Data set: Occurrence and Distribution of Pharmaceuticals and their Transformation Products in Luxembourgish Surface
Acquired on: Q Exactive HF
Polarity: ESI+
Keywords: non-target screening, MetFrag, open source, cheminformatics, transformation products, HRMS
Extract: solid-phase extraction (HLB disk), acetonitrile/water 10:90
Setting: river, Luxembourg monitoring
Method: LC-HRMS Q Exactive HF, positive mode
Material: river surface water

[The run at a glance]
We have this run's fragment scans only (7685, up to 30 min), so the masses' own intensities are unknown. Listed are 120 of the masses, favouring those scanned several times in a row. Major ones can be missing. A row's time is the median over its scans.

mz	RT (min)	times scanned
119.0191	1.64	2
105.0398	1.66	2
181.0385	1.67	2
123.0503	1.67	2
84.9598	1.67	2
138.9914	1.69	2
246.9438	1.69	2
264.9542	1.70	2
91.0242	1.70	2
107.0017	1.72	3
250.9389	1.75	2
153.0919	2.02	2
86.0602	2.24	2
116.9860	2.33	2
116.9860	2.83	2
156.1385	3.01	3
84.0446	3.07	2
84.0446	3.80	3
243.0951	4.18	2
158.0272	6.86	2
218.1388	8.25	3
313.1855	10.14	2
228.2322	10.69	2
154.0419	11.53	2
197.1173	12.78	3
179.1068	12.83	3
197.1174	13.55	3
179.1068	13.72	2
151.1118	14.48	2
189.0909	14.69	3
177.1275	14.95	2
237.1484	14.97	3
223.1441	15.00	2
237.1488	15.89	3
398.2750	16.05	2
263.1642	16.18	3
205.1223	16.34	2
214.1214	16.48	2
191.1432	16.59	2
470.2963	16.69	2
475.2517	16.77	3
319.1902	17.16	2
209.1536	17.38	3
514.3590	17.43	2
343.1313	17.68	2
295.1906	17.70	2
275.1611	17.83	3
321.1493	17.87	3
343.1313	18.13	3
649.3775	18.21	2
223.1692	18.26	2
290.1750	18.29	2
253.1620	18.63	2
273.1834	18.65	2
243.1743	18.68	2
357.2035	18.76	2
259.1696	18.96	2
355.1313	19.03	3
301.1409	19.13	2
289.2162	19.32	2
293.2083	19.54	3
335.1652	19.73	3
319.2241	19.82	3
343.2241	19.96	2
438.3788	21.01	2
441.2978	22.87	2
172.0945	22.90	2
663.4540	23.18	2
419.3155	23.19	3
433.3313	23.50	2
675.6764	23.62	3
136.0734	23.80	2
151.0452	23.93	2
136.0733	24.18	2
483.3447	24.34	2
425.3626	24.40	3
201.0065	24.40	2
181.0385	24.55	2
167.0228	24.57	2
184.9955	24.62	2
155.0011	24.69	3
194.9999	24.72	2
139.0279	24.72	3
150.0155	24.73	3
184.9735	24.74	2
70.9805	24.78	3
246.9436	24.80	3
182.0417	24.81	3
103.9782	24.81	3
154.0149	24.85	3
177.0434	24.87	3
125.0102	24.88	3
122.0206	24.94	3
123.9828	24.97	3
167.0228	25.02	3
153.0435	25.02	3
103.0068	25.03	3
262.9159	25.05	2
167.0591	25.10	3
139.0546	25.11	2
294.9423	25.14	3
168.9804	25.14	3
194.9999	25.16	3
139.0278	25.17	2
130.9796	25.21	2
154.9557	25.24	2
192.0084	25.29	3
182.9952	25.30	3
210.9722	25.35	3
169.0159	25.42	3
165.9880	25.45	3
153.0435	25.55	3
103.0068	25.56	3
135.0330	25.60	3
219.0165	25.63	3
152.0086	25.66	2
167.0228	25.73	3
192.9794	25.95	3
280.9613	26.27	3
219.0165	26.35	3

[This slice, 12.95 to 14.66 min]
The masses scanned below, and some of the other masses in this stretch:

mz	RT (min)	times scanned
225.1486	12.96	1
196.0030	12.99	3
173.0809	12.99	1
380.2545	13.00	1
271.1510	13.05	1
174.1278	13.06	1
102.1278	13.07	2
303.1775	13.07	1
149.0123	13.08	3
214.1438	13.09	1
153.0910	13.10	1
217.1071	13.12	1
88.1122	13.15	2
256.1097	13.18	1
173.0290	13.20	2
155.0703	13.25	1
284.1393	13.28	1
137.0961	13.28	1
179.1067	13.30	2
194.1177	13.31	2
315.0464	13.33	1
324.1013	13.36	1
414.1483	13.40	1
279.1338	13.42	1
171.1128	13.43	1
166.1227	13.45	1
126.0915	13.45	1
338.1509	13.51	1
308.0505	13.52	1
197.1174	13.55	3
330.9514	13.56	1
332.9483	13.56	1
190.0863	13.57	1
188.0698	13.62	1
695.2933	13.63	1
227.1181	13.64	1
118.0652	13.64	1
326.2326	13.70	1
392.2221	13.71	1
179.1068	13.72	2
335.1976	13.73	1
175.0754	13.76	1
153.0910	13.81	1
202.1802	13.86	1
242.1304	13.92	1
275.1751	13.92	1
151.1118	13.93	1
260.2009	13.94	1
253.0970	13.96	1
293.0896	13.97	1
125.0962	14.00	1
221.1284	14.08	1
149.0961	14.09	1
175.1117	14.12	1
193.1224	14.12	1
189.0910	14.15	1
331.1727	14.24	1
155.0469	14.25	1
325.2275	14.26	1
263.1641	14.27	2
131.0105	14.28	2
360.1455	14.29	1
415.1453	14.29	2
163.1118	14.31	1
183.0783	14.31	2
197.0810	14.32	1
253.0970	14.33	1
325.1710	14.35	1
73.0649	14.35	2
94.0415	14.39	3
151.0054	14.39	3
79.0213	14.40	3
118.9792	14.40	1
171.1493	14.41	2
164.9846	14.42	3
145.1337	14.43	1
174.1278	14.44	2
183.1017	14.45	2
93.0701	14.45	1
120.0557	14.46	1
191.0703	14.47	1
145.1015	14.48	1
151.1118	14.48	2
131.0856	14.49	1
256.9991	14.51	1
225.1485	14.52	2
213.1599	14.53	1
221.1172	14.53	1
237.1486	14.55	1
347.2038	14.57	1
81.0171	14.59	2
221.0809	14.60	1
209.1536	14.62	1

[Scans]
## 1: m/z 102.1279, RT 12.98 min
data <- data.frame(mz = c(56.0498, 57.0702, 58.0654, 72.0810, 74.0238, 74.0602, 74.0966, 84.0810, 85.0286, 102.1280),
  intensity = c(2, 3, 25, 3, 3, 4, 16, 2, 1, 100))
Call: Tentatively Triethylamine, CCN(CC)CC (C6H15N, [M+H]+).
Peak formulas, by exact mass: 57.0702 C4H9+ loss of C2H7N; 58.0654 C3H8N+ loss of C3H8; 72.0810 C4H10N+ loss of C2H6; 74.0966 C4H12N+ loss of C2H4; 102.1280 precursor
Possible structures for C6H15N [M+H]+ (probability): Triethylamine, CCN(CC)CC, p=55%; something else, p=45%

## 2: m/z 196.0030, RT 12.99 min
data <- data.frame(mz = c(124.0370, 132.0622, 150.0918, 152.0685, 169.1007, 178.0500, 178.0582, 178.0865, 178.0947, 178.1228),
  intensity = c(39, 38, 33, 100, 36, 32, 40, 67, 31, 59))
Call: Likely iron adduct ion: FeC4H12O5+. This scan alone may not settle the call.

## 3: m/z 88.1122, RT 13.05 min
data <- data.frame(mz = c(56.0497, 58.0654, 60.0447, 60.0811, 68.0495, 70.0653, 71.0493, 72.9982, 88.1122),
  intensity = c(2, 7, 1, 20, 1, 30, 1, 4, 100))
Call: Likely formula C5H13N ([M+H]+, ion C5H14N+).

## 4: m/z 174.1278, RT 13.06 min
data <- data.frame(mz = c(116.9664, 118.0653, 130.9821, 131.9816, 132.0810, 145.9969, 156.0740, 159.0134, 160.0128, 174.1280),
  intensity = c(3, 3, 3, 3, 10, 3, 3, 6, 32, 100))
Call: Composition C12H16N+; not identified further. This scan alone may not settle the call.

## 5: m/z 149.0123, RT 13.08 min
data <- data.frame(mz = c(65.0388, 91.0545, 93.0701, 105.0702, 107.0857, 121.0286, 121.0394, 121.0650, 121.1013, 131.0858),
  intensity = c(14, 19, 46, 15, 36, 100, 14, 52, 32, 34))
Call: Not annotated.

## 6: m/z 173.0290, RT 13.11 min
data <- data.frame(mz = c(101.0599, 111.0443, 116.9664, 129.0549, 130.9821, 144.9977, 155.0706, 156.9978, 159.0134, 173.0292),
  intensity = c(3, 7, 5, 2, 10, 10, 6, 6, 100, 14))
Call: Unassigned.

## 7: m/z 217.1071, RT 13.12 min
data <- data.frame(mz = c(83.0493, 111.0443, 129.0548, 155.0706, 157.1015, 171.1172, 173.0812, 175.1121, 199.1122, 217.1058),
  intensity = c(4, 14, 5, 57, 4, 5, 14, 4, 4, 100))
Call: Candidate ion formulas, none certain: C10H17O5+, score 0.89. If right, neutral C10H16O5, [M+H]+. Assuming C10H17O5+: peaks explained: 173.0812 C8H13O4+, 155.0706 C8H11O3+, 129.0548 C6H9O3+, 111.0443 C6H7O2+, 83.0493 C5H7O+.

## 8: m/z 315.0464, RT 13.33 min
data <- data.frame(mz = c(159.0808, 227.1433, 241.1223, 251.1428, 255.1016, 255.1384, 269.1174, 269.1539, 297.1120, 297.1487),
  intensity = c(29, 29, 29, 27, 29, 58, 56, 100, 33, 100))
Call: Unknown.

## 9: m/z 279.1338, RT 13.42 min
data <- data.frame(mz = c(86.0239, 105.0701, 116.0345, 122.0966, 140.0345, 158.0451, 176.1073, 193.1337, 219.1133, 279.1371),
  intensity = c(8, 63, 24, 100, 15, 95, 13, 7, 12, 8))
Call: Level 4: C14H18N2O4 | [M+H]+.
Peak formulas, by exact mass: 86.0239 C3H4NO2+; 105.0701 C8H9+; 116.0345 C4H6NO3+; 122.0966 C8H12N+; 140.0345 C6H6NO3+; 158.0451 C6H8NO4+; 176.1073 C11H14NO+; 193.1337 C11H17N2O+ loss of C3H2O3; 219.1133 C12H15N2O2+ loss of C2H4O2; 279.1371 precursor

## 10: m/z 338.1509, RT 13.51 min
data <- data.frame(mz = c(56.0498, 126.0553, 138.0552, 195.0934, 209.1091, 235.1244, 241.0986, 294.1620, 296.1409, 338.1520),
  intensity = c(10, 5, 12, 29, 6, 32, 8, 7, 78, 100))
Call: Likely formula C16H20FN3O4 ([M+H]+, ion C16H21FN3O4+). Class: Oxazinanes.
Peak formulas, by exact mass: 56.0498 C3H6N+; 126.0553 C6H8NO2+; 138.0552 C7H8NO2+; 195.0934 C10H12FN2O+; 209.1091 C11H14FN2O+; 235.1244 C13H16FN2O+; 294.1620 C15H21FN3O2+ loss of CO2; 296.1409 C14H19FN3O3+ loss of C2H2O; 338.1520 precursor

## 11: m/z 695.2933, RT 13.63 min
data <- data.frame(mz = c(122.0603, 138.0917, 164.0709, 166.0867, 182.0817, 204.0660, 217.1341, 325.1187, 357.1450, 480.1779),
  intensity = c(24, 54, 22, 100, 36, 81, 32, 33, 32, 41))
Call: Likely formula C35H42N4O11 ([M+H]+, ion C35H43N4O11+).
Peak formulas, by exact mass: 122.0603 C7H8NO+; 138.0917 C8H12NO+; 164.0709 C9H10NO2+; 166.0867 C9H12NO2+; 182.0817 C9H12NO3+; 204.0660 C11H10NO3+; 217.1341 C13H17N2O+; 325.1187 C18H17N2O4+; 357.1450 C19H21N2O5+; 480.1779 C25H26N3O7+
Possible structures for C35H42N4O11 [M+H]+ (probability): COC(=O)C1C(=O)c2c([nH]c(Cc3[nH]c(C=O)c(C)c3CCO)c2C)C1c1[nH]c(CC2NC(=O)C(C(O)CO)=C2CO)c(C)c1CCC(=O)O (in silico), p=11%; something else, p=89%

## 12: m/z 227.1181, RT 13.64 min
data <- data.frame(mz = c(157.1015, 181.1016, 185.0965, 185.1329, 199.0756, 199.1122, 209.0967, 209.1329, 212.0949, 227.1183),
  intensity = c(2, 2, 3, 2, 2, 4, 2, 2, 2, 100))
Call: Ion formula probably C14H15N2O+.

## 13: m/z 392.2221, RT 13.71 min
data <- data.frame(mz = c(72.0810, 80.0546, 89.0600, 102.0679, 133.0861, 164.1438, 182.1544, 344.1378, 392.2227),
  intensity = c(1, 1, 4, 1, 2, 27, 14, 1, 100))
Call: Composition C25H30NO3+; not identified further. Class: Benzene and substituted derivatives.
Peak formulas, by exact mass: 164.1438 C11H18N+; 182.1544 C11H20NO+; 392.2227 precursor

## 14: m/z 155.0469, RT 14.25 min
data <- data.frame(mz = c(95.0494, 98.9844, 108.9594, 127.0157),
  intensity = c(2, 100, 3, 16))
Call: Composition C4H12O4P+; not identified further. May be an in-source fragment.
Peak formulas, by exact mass: 98.9844 H4O4P+ loss of C4H8; 127.0157 C2H8O4P+ loss of C2H4

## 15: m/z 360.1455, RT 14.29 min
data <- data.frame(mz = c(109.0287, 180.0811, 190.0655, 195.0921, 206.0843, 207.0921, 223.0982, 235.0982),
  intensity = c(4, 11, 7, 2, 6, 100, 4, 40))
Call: Likely formula C20H17N5O2 ([M+H]+, ion C20H18N5O2+).
Peak formulas, by exact mass: 180.0811 C13H10N+; 190.0655 C14H8N+; 207.0921 C14H11N2+; 235.0982 C14H11N4+

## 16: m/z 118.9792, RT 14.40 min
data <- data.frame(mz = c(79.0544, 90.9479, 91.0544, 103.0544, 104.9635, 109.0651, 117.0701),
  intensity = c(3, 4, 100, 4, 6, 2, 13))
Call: Not annotated.

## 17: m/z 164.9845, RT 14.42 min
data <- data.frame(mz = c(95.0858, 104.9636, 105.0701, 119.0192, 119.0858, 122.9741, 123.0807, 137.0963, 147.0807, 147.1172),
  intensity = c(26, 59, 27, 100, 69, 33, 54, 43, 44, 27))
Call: Likely iron adduct ion: FeC3H9O4+. This scan alone may not settle the call.

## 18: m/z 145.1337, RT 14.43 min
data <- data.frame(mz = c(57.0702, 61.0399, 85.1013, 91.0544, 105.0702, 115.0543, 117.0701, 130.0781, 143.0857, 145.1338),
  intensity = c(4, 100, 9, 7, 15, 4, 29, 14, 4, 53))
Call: Likely formula C7H16N2O ([M+H]+, ion C7H17N2O+).
Peak formulas, by exact mass: 85.1013 C6H13+ loss of CH4N2O; 145.1338 precursor
Possible structures for C7H16N2O [M+H]+ (probability): N-hexyl-N-methylnitrous amide, CCCCCCN(C)N=O, p=10%; something else, p=90%

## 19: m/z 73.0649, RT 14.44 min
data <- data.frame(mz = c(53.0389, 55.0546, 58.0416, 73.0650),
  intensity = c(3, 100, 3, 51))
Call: Likely formula C4H8O ([M+H]+, ion C4H9O+).
Peak formulas, by exact mass: 55.0546 C4H7+ loss of H2O; 73.0650 precursor
Possible structures for C4H8O [M+H]+ (probability): Butanone, CCC(C)=O, p=47%; 2-methylpropanal, CC(C)C=O, p=11%; something else, p=42%

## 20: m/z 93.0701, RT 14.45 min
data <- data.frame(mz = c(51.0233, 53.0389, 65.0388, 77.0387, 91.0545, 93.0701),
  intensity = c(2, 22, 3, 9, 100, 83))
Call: Composition C7H9+; not identified further.

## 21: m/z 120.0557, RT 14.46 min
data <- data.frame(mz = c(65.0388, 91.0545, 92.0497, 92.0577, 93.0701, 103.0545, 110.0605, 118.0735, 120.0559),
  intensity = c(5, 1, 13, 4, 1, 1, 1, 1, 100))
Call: Composition C6H6N3+; not identified further.

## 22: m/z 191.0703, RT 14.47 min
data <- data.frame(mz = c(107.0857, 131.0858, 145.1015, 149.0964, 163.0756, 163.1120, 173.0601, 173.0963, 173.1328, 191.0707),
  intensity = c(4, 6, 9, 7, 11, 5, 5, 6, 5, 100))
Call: Ion formula probably C11H11O3+.
Peak formulas, by exact mass: 107.0857 C8H11+ loss of C3O3; 163.0756 C10H11O2+ loss of CO; 173.0601 C11H9O2+ loss of H2O; 191.0707 precursor

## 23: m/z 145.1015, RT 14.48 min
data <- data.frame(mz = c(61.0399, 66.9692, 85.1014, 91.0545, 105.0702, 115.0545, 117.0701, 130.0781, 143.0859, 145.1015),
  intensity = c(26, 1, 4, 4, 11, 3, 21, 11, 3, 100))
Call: Composition C11H13+; not identified further.
Peak formulas, by exact mass: 91.0545 C7H7+ loss of C4H6; 105.0702 C8H9+ loss of C3H4; 115.0545 C9H7+ loss of C2H6; 117.0701 C9H9+ loss of C2H4; 130.0781 C10H10+•; 145.1015 precursor

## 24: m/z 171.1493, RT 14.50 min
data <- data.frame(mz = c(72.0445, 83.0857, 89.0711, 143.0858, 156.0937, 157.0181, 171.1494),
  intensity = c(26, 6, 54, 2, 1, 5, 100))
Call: Likely formula C9H18N2O ([M+H]+, ion C9H19N2O+).
Peak formulas, by exact mass: 72.0445 C3H6NO+ loss of C6H13N; 83.0857 C6H11+ loss of C3H8N2O; 89.0711 C3H9N2O+ loss of C6H10; 171.1494 precursor
Possible structures for C9H18N2O [M+H]+ (probability): 3-Cyclohexyl-1,1-dimethylurea, CN(C)C(=O)NC1CCCCC1, p=20%; something else, p=80%

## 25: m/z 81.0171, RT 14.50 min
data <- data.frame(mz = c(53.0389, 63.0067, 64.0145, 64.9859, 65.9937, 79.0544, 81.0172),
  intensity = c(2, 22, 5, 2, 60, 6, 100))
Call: Mass differences fit H2O to 63.0067.

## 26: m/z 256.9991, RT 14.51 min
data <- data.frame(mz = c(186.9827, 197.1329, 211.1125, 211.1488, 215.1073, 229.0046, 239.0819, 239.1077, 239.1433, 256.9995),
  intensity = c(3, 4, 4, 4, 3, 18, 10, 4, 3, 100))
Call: [M+H]+ of C9H6Cl2N4O; a weak lead is 3-amino-6-(2,3-dichlorophenyl)-4H-1,2,4-triazin-5-one, Nc1nnc(-c2cccc(Cl)c2Cl)c(=O)[nH]1 or something close to it.

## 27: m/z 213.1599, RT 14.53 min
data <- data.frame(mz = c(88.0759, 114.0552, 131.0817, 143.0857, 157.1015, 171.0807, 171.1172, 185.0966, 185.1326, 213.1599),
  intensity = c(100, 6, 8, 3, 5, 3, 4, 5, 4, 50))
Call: Tentatively N-cyclohexylmorpholine-4-carboxamide, O=C(NC1CCCCC1)N1CCOCC1 (C11H20N2O2, [M+H]+). Class: Oxazinanes.
Peak formulas, by exact mass: 88.0759 C4H10NO+; 114.0552 C5H8NO2+ loss of C6H13N; 131.0817 C5H11N2O2+ loss of C6H10; 213.1599 precursor
Possible structures for C11H20N2O2 [M+H]+ (probability): N-cyclohexylmorpholine-4-carboxamide, O=C(NC1CCCCC1)N1CCOCC1, p=53%; something else, p=47%

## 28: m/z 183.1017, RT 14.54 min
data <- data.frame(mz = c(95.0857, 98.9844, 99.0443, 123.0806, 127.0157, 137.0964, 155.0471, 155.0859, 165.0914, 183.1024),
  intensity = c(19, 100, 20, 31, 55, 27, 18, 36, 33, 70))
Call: Likely formula C10H14O3 ([M+H]+, ion C10H15O3+).

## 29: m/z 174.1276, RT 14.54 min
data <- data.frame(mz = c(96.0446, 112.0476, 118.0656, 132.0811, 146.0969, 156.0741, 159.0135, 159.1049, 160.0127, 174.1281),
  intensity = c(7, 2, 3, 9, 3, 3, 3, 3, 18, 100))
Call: Likely formula C12H15N ([M+H]+, ion C12H16N+).

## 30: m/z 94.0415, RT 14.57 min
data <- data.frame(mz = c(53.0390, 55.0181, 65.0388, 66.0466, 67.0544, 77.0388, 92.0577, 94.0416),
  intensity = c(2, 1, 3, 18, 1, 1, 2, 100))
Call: Mass differences fit CO to 66.0466. Small ions: 65.0388 C5H5+, 53.0390 C4H5+.

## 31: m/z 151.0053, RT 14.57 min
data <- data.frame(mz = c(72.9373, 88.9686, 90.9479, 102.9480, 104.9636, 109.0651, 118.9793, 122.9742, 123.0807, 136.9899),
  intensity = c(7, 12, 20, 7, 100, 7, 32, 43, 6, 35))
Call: Reads as inorganic or metal-containing ion.

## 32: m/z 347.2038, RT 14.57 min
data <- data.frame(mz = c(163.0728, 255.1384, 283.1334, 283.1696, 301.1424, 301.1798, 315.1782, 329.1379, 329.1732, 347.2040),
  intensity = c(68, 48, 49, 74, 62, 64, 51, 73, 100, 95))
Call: Mass differences fit CH4O to 315.1782.

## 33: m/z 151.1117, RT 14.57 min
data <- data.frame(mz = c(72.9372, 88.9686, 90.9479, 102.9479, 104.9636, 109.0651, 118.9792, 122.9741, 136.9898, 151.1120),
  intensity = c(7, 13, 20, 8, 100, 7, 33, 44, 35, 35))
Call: Ion formula probably C10H15O+. Much of the strong signal is not assigned to this ion.

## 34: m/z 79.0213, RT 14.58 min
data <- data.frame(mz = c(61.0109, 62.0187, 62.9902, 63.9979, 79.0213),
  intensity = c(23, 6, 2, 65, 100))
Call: C2H6OS, seen as [M+H]+; assigned to Dimethyl sulfoxide, C[S+](C)[O-].
Peak formulas, by exact mass: 61.0109 C2H5S+ loss of H2O; 79.0213 precursor
Possible structures for C2H6OS [M+H]+ (probability): Dimethyl sulfoxide, C[S+](C)[O-], p=90%; something else, p=10%

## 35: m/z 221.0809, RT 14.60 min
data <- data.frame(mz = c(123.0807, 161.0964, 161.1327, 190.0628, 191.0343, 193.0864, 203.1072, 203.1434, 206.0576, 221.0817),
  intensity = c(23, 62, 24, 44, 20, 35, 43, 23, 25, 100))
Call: Composition C12H13O4+; not identified further.
Peak formulas, by exact mass: 123.0807 C8H11O+ loss of C4H2O3; 190.0628 C11H10O3+•; 191.0343 C10H7O4+ loss of C2H6; 193.0864 C11H13O3+ loss of CO; 206.0576 C11H10O4+•; 221.0817 precursor

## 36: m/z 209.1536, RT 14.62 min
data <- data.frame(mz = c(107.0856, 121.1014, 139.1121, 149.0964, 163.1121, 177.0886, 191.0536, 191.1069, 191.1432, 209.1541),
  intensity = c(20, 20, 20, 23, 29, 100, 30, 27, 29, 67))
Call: Likely formula C13H20O2 ([M+H]+, ion C13H21O2+).
Peak formulas, by exact mass: 107.0856 C8H11+; 121.1014 C9H13+ loss of C4H8O2; 139.1121 C9H15O+ loss of C4H6O; 149.0964 C10H13O+ loss of C3H8O; 163.1121 C11H15O+ loss of C2H6O; 191.1432 C13H19O+ loss of H2O; 209.1541 precursor

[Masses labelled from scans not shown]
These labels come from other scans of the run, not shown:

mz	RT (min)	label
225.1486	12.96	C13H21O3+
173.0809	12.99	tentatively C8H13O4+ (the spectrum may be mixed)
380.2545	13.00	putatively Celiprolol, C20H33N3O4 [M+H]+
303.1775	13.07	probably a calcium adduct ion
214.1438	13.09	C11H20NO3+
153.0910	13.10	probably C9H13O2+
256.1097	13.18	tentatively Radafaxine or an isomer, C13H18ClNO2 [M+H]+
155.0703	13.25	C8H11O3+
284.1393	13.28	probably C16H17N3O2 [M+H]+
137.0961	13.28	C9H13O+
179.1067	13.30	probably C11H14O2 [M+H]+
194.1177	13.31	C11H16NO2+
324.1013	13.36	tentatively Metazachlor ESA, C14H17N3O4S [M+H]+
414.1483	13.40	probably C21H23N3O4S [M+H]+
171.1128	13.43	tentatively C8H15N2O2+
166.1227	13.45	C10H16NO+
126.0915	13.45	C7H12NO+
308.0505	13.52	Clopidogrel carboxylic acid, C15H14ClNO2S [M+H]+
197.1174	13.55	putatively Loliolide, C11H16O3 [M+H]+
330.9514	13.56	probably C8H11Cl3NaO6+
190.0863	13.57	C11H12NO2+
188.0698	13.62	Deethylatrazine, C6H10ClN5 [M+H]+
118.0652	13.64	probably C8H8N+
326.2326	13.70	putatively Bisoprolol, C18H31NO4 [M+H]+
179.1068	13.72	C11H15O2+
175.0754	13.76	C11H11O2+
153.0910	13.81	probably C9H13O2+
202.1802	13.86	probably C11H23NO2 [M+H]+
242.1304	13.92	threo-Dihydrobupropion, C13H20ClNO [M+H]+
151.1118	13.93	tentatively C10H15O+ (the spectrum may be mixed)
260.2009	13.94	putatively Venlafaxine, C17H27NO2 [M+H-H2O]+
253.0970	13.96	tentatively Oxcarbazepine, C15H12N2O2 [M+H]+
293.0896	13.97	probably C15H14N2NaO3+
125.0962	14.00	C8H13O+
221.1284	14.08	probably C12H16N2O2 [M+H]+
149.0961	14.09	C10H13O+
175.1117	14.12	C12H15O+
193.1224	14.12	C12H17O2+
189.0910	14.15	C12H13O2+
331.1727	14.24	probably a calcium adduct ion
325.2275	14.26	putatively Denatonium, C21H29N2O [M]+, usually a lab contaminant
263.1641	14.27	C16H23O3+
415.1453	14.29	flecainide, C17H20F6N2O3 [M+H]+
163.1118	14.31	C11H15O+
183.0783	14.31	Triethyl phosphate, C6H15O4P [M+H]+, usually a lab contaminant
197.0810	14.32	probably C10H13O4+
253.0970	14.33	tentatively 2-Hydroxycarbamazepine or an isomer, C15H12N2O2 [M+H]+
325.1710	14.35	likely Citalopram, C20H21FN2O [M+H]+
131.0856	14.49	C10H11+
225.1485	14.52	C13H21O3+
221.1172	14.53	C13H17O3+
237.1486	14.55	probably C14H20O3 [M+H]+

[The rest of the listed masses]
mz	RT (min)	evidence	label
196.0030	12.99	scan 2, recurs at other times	probably an iron adduct ion (perhaps background, or a peak's tail)
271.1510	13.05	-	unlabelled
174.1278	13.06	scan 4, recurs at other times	probably C12H16N+ (perhaps background, or a peak's tail)
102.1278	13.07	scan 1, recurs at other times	tentatively Triethylamine, C6H15N [M+H]+, usually a lab contaminant (perhaps background, or a peak's tail)
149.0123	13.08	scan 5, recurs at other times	unlabelled (perhaps background, or a peak's tail)
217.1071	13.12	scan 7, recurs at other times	unlabelled (perhaps background, or a peak's tail)
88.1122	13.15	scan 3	probably C5H13N [M+H]+
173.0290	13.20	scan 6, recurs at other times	unlabelled (perhaps background, or a peak's tail)
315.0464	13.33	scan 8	unlabelled
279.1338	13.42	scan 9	probably C14H18N2O4 [M+H]+
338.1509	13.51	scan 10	probably C16H20FN3O4 [M+H]+
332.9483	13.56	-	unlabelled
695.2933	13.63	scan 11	probably C35H42N4O11 [M+H]+
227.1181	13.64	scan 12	tentatively C14H15N2O+
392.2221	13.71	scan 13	C25H30NO3+
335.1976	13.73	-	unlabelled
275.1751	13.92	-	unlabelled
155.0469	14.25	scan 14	C4H12O4P+
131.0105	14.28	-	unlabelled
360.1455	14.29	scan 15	probably C20H17N5O2 [M+H]+
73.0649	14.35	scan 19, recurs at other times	probably C4H8O [M+H]+ (perhaps background, or a peak's tail)
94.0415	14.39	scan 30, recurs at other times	unlabelled (perhaps background, or a peak's tail)
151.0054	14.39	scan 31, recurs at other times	probably an inorganic or metal-containing ion (perhaps background, or a peak's tail)
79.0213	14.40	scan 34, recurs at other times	Dimethyl sulfoxide, C2H6OS [M+H]+, usually a lab contaminant (perhaps background, or a peak's tail)
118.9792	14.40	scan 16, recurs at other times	unlabelled (perhaps background, or a peak's tail)
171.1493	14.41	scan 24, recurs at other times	probably C9H18N2O [M+H]+ (perhaps background, or a peak's tail)
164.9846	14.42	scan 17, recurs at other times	probably an iron adduct ion (perhaps background, or a peak's tail)
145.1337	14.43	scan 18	probably C7H16N2O [M+H]+
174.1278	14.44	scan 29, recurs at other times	probably C12H15N [M+H]+ (perhaps background, or a peak's tail)
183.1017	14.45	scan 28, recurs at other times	probably C10H14O3 [M+H]+ (perhaps background, or a peak's tail)
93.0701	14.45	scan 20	probably C7H9+
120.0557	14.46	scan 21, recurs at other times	probably C6H6N3+ (perhaps background, or a peak's tail)
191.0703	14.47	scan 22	tentatively C11H11O3+
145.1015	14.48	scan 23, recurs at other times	C11H13+ (perhaps background, or a peak's tail)
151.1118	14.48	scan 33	tentatively C10H15O+ (the spectrum may be mixed)
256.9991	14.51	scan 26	tentatively 3-amino-6-(2,3-dichlorophenyl)-4H-1,2,4-triazin-5-one or an isomer, C9H6Cl2N4O [M+H]+
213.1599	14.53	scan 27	tentatively N-cyclohexylmorpholine-4-carboxamide, C11H20N2O2 [M+H]+, usually a lab contaminant
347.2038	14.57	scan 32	unlabelled
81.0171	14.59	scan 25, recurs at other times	unlabelled (perhaps background, or a peak's tail)
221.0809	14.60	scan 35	C12H13O4+
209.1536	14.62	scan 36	probably C13H20O2 [M+H]+